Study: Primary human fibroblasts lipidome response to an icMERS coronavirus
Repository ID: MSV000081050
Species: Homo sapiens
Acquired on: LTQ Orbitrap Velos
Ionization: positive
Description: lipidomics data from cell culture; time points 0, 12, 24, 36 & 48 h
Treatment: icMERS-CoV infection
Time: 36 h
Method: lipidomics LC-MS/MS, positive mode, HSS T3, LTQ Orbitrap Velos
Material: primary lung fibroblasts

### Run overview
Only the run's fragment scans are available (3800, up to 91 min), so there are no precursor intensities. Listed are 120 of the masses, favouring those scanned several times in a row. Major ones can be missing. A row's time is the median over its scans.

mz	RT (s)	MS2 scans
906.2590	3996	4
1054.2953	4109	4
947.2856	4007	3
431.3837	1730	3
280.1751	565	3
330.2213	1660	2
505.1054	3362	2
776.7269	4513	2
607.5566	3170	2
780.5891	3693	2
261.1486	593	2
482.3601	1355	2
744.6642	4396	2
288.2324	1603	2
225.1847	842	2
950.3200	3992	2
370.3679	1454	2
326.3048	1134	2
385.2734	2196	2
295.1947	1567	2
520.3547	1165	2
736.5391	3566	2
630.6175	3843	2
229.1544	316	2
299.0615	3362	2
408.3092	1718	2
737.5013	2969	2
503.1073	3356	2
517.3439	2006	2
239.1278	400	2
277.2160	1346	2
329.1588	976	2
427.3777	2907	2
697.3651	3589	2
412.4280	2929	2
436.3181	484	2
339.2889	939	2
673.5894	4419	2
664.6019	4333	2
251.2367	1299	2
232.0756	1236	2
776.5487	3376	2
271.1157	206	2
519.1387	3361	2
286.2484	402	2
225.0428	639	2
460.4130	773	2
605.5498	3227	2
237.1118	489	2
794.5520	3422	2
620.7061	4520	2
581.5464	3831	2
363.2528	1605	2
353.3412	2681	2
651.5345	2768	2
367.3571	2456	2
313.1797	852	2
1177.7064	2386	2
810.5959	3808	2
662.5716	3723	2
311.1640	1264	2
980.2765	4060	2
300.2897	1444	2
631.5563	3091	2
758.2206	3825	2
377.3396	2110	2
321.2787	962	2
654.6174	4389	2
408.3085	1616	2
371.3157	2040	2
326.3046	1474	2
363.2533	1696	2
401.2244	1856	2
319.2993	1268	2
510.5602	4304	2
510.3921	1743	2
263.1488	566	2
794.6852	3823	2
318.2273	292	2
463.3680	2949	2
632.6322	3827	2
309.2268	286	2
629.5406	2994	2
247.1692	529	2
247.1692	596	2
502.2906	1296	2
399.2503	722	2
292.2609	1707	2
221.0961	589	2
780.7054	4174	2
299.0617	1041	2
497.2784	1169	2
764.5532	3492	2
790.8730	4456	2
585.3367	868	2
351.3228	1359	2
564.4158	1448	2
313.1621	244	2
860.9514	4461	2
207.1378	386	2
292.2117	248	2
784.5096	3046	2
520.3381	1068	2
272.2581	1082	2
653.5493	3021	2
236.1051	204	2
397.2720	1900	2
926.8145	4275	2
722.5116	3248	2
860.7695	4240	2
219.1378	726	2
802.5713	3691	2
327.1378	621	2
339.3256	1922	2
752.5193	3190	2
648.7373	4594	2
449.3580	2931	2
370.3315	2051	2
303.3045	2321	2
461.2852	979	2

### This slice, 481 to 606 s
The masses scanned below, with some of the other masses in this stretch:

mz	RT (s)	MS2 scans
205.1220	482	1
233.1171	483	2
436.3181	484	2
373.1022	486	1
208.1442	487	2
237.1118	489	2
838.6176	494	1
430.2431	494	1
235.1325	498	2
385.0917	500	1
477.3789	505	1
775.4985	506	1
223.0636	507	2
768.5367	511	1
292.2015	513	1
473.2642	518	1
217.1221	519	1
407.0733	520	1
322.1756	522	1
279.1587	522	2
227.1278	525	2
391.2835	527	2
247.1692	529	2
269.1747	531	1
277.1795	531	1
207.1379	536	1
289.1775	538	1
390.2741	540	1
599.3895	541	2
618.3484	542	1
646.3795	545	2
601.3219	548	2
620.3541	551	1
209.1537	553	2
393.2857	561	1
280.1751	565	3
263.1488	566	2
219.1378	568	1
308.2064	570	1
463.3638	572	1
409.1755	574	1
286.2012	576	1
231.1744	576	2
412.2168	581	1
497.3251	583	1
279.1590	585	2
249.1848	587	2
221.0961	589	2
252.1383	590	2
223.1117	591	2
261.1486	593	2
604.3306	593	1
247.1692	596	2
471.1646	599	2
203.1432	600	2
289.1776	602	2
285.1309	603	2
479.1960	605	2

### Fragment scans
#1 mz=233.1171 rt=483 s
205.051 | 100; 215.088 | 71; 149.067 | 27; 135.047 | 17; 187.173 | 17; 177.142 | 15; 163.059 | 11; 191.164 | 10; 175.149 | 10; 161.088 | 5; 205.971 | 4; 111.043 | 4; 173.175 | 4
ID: The ion is C14H17O3+. This scan alone may not settle the call. Some main peaks are unassigned, so the spectrum may be mixed.

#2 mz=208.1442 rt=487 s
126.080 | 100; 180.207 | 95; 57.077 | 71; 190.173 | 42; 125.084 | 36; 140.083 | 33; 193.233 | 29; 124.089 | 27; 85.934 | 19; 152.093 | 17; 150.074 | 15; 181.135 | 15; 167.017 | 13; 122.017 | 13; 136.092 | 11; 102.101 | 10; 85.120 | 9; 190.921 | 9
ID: Best ion formula, uncertain: C11H18N3O+. This scan alone may not settle the call. Some main peaks are unassigned, so the spectrum may be mixed.

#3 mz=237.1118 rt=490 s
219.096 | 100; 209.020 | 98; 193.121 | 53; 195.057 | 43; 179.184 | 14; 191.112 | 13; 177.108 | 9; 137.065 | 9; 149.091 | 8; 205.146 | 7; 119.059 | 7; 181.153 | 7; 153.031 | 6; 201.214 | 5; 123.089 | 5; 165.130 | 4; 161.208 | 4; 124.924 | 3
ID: C13H17O4+; most likely C13H16O4 as [M+H]+. No structure assigned. Some main peaks are unassigned, so the spectrum may be mixed.

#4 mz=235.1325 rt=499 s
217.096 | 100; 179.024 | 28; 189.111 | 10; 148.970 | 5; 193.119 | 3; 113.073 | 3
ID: The ion is C14H19O3+. This scan alone may not settle the call. Some main peaks are unassigned, so the spectrum may be mixed.

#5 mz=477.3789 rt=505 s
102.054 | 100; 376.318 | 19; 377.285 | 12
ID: Candidate ion formulas, none certain: C27H49N4O3+ 0.23.

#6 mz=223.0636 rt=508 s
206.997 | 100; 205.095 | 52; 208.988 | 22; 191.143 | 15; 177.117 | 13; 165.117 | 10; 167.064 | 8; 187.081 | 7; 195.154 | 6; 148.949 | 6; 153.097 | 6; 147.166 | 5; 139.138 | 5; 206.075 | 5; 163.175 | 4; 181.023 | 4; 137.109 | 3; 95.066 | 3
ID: Likely siloxane background ion. This scan alone may not settle the call. (p = 0.93)

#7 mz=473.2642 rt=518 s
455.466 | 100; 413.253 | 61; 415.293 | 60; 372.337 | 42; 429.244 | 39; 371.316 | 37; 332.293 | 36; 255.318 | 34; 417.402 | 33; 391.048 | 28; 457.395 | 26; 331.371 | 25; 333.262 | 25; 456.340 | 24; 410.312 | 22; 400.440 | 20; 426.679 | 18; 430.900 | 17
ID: Unassigned.

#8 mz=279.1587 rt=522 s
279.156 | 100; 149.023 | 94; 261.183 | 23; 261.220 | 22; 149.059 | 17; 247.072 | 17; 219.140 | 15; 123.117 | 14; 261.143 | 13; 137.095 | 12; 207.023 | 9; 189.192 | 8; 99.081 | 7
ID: C16H23O4+; most likely C16H22O4 as [M+H]+. No structure assigned. (p = 0.87). Likely class: Benzene and substituted derivatives.
Annotated peaks:
- 99.081 = C6H11O+
- 123.117 = C9H15+
- 137.095 = C9H13O+
- 149.023 = C8H5O3+
- 149.059 = C9H9O2+
- 279.156 = C16H23O4+ (precursor)
Structure candidates for C16H22O4 [M+H]+, most likely first:
- Dibutyl phthalate, CCCCOC(=O)c1ccccc1C(=O)OCCCC: 0.19
- Octyl hydrogen phthalate, CCCCCCCCOC(=O)c1ccccc1C(=O)O: 0.04
- none of these: 0.77

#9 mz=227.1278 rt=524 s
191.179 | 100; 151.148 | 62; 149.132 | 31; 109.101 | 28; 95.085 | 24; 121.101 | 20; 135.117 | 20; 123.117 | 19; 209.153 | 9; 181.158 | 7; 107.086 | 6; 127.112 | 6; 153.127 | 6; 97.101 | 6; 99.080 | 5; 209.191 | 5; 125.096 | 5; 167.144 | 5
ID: C12H19O4+; most likely C12H18O4 as [M+H]+. No structure assigned. (p = 0.90).
Annotated peaks:
- 95.085 = C7H11+
- 97.101 = C7H13+
- 99.080 = C6H11O+
- 107.086 = C8H11+
- 109.101 = C8H13+
- 121.101 = C9H13+
- 123.117 = C9H15+
- 125.096 = C8H13O+
- 127.112 = C8H15O+
- 135.117 = C10H15+
- 149.132 = C11H17+
- 153.127 = C10H17O+

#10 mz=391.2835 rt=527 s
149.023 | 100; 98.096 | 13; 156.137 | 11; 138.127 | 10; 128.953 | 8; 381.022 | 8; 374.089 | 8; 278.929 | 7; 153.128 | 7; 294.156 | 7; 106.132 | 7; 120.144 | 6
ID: Fragments with one fitting formula: 153.128 C10H17O+, 138.127 C9H16N+, 98.096 C6H12N+.

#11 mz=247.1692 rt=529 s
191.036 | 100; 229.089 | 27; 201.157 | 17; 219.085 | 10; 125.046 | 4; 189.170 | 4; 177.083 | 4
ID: The ion is C16H23O2+. This scan alone may not settle the call. Some main peaks are unassigned, so the spectrum may be mixed.

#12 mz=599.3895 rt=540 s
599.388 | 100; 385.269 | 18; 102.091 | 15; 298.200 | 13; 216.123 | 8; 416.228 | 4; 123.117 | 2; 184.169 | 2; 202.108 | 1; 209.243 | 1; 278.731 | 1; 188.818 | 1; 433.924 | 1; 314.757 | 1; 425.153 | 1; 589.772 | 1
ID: Fragments with one fitting formula: 123.117 C9H15+, 102.091 C5H12NO+. Candidate ion formulas, none certain: C31H55N2O9+ 0.32.

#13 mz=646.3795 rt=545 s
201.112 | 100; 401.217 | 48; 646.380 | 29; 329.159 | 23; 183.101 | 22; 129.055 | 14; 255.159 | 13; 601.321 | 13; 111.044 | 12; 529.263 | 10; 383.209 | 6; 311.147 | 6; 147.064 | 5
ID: Best ion formula, uncertain: C32H56NO12+. (p = 0.65).
Annotated peaks:
- 111.044 = C6H7O2+
- 129.055 = C6H9O3+
- 147.064 = C6H11O4+
- 183.101 = C10H15O3+
- 201.112 = C10H17O4+
- 255.159 = C14H23O4+
- 329.159 = C16H25O7+
- 401.217 = C20H33O8+
- 529.263 = C26H41O11+
- 601.321 = C30H49O12+
- 646.380 = C32H56NO12+ (precursor)
Structure candidates for C32H52O12 [M+NH4]+, most likely first:
- O=C1CCCCCCC(=O)OCCCCOC(=O)CCCCC(=O)OCCCCOC(=O)CCCCC(=O)OCCCCO1 (in silico): 0.10
- none of these: 0.90

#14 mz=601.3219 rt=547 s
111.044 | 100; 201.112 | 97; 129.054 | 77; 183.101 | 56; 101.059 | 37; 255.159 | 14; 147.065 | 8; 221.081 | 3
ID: [M+H]+ of C30H48O12, probably (AA-BD)3 cyclic, O=C1CCCCC(=O)OCCCCOC(=O)CCCCC(=O)OCCCCOC(=O)CCCCC(=O)OCCCCO1. (p = 0.81). Likely class: Carboxylic acids and derivatives.
Annotated peaks:
- 101.059 = C5H9O2+
- 111.044 = C6H7O2+
- 129.054 = C6H9O3+
- 147.065 = C6H11O4+
- 183.101 = C10H15O3+
- 201.112 = C10H17O4+
- 255.159 = C14H23O4+
Structure candidates for C30H48O12 [M+H]+, most likely first:
- (AA-BD)3 cyclic, O=C1CCCCC(=O)OCCCCOC(=O)CCCCC(=O)OCCCCOC(=O)CCCCC(=O)OCCCCO1: 0.81
- none of these: 0.19

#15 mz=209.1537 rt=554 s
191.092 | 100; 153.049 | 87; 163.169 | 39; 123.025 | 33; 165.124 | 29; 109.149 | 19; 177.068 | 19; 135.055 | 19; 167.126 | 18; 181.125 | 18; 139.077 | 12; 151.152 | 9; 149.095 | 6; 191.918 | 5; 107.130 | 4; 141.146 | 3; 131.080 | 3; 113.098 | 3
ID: The ion is C13H21O2+. This scan alone may not settle the call. Some main peaks are unassigned, so the spectrum may be mixed.

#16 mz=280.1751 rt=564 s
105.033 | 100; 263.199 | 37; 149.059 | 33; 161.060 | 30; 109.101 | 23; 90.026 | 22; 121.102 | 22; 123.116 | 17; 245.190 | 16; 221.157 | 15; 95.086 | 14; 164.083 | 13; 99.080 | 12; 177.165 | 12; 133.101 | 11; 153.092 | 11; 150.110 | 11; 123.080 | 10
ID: Fragments with one fitting formula: 121.102 C9H13+, 95.086 C7H11+.

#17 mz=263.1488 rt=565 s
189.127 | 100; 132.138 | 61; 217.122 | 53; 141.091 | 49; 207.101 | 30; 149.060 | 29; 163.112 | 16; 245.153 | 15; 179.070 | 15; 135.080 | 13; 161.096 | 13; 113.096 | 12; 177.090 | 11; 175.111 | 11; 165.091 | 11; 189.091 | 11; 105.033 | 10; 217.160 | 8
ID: Fragments with one fitting formula: 141.091 C8H13O2+, 132.138 C7H18NO+, 113.096 C7H13O+.

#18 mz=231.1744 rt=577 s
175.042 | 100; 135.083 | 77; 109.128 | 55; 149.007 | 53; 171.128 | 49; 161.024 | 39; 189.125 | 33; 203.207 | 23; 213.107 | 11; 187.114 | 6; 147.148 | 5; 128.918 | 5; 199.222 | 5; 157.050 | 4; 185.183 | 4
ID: The ion is C16H23O+. This scan alone may not settle the call. Some main peaks are unassigned, so the spectrum may be mixed.

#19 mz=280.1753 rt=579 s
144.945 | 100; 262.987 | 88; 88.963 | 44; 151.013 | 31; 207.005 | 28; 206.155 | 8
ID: Best ion formula, uncertain: C12H26NO6+. This ion alone may not settle the call. Some main peaks are unassigned, so the spectrum may be mixed.

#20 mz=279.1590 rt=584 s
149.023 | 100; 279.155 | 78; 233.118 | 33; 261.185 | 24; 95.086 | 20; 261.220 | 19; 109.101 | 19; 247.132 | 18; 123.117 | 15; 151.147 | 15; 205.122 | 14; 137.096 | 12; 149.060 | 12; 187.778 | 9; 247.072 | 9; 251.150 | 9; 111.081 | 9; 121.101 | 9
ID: C16H23O4+; most likely C16H22O4 as [M+H]+. No structure assigned. (p = 0.83). Likely class: Benzene and substituted derivatives.
Annotated peaks:
- 95.086 = C7H11+
- 109.101 = C8H13+
- 111.081 = C7H11O+
- 121.101 = C9H13+
- 123.117 = C9H15+
- 137.096 = C9H13O+
- 149.023 = C8H5O3+
- 149.060 = C9H9O2+
- 151.147 = C11H19+
- 205.122 = C13H17O2+
- 247.132 = C15H19O3+
- 279.155 = C16H23O4+ (precursor)
Structure candidates for C16H22O4 [M+H]+, most likely first:
- Dibutyl phthalate, CCCCOC(=O)c1ccccc1C(=O)OCCCC: 0.13
- Diisobutyl phthalate, CC(C)COC(=O)c1ccccc1C(=O)OCC(C)C: 0.03
- none of these: 0.84

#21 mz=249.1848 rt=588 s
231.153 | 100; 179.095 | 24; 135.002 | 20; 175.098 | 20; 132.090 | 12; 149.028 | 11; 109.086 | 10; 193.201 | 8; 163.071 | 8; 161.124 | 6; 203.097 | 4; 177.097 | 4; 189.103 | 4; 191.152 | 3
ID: The ion is C16H25O2+. This scan alone may not settle the call. Some main peaks are unassigned, so the spectrum may be mixed.

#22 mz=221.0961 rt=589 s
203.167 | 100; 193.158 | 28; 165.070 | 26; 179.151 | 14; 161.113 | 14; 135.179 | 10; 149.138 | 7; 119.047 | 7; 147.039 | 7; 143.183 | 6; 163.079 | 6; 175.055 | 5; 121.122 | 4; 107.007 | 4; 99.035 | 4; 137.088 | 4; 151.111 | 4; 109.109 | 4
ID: The ion is C16H13O+. This scan alone may not settle the call. Some main peaks are unassigned, so the spectrum may be mixed.

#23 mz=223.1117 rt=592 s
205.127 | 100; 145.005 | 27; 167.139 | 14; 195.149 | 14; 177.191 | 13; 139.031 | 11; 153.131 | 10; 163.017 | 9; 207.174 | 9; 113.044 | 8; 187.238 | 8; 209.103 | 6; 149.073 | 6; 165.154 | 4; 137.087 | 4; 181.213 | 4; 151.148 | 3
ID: The ion is C16H15O+. This scan alone may not settle the call. Some main peaks are unassigned, so the spectrum may be mixed.

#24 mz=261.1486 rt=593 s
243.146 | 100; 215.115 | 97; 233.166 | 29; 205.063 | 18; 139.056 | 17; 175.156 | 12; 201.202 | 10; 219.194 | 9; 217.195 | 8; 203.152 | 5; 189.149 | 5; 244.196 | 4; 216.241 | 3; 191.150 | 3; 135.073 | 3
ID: The ion is C16H21O3+. This scan alone may not settle the call. Some main peaks are unassigned, so the spectrum may be mixed.

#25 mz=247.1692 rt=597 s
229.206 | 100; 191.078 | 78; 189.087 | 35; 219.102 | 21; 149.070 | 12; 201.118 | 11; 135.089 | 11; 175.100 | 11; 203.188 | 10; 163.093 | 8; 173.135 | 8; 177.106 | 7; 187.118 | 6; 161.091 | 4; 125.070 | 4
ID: The ion is C16H23O2+. This scan alone may not settle the call. Some main peaks are unassigned, so the spectrum may be mixed.

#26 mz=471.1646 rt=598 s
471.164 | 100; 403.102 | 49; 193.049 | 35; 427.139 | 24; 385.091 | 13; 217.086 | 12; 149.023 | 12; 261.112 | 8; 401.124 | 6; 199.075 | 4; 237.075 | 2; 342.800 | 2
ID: Best ion formula, uncertain: C25H27O9+. (p = 0.54).
Annotated peaks:
- 149.023 = C8H5O3+
- 193.049 = C10H9O4+
- 199.075 = C13H11O2+
- 217.086 = C13H13O3+
- 237.075 = C12H13O5+
- 261.112 = C15H17O4+
- 385.091 = C20H17O8+
- 403.102 = C20H19O9+
- 427.139 = C23H23O8+
- 471.164 = C25H27O9+ (precursor)
Structure candidates for C25H26O9 [M+H]+, most likely first:
- O=C1OCCCCCOC(=O)c2ccc(cc2)C(=O)OCCOCCOC(=O)c2ccc1cc2 (in silico): 0.09
- CC1(C)COC(=O)c2ccc(cc2)C(=O)OCCOCCOC(=O)c2ccc(cc2)C(=O)OC1 (in silico): 0.03
- none of these: 0.88

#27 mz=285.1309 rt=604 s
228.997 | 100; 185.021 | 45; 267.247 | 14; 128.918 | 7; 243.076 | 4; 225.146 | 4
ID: The ion is C12H22NaO6+. This scan alone may not settle the call. Some main peaks are unassigned, so the spectrum may be mixed.

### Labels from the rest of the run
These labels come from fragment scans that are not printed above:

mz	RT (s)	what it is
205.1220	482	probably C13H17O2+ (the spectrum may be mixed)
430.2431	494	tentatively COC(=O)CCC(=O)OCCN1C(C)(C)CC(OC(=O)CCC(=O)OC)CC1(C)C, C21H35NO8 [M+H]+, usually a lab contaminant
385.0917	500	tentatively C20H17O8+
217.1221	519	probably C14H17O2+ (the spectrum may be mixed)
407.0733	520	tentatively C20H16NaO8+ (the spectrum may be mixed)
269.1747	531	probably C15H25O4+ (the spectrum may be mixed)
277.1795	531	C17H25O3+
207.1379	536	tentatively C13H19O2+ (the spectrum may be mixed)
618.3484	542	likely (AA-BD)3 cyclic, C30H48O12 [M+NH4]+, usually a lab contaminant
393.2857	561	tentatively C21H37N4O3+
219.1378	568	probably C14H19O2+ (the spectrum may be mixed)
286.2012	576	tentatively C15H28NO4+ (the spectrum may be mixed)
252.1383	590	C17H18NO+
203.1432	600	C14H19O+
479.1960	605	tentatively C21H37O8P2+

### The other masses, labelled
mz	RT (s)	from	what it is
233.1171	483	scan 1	probably C14H17O3+ (the spectrum may be mixed)
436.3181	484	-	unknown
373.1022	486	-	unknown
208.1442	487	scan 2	tentatively C11H18N3O+ (the spectrum may be mixed)
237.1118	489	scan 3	probably C13H16O4 [M+H]+ (the spectrum may be mixed)
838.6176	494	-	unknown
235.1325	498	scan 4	probably C14H19O3+ (the spectrum may be mixed)
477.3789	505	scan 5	unknown
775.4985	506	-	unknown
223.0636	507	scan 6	probably a siloxane background ion
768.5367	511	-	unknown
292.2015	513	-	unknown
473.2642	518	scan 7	unknown
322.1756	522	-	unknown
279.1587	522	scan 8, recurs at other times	probably C16H22O4 [M+H]+ (perhaps background, or a peak's tail)
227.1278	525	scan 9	probably C12H18O4 [M+H]+
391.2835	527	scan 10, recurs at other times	unknown (perhaps background, or a peak's tail)
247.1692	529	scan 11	probably C16H23O2+ (the spectrum may be mixed)
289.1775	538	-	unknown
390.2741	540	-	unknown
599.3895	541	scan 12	unknown
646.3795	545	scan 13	tentatively C32H56NO12+
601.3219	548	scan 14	likely (AA-BD)3 cyclic, C30H48O12 [M+H]+, usually a lab contaminant
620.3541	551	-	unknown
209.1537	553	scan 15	probably C13H21O2+ (the spectrum may be mixed)
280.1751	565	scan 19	tentatively C12H26NO6+ (the spectrum may be mixed)
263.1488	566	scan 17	unknown
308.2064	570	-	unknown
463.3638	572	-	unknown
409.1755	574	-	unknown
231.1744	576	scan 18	probably C16H23O+ (the spectrum may be mixed)
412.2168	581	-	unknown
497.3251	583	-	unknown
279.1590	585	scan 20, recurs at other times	probably C16H22O4 [M+H]+ (perhaps background, or a peak's tail)
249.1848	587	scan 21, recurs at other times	probably C16H25O2+ (the spectrum may be mixed) (perhaps background, or a peak's tail)
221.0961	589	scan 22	probably C16H13O+ (the spectrum may be mixed)
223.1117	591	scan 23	probably C16H15O+ (the spectrum may be mixed)
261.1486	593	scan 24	probably C16H21O3+ (the spectrum may be mixed)
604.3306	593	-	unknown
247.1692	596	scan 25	probably C16H23O2+ (the spectrum may be mixed)
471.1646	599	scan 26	tentatively C25H27O9+
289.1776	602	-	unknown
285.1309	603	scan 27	probably C12H22NaO6+ (the spectrum may be mixed)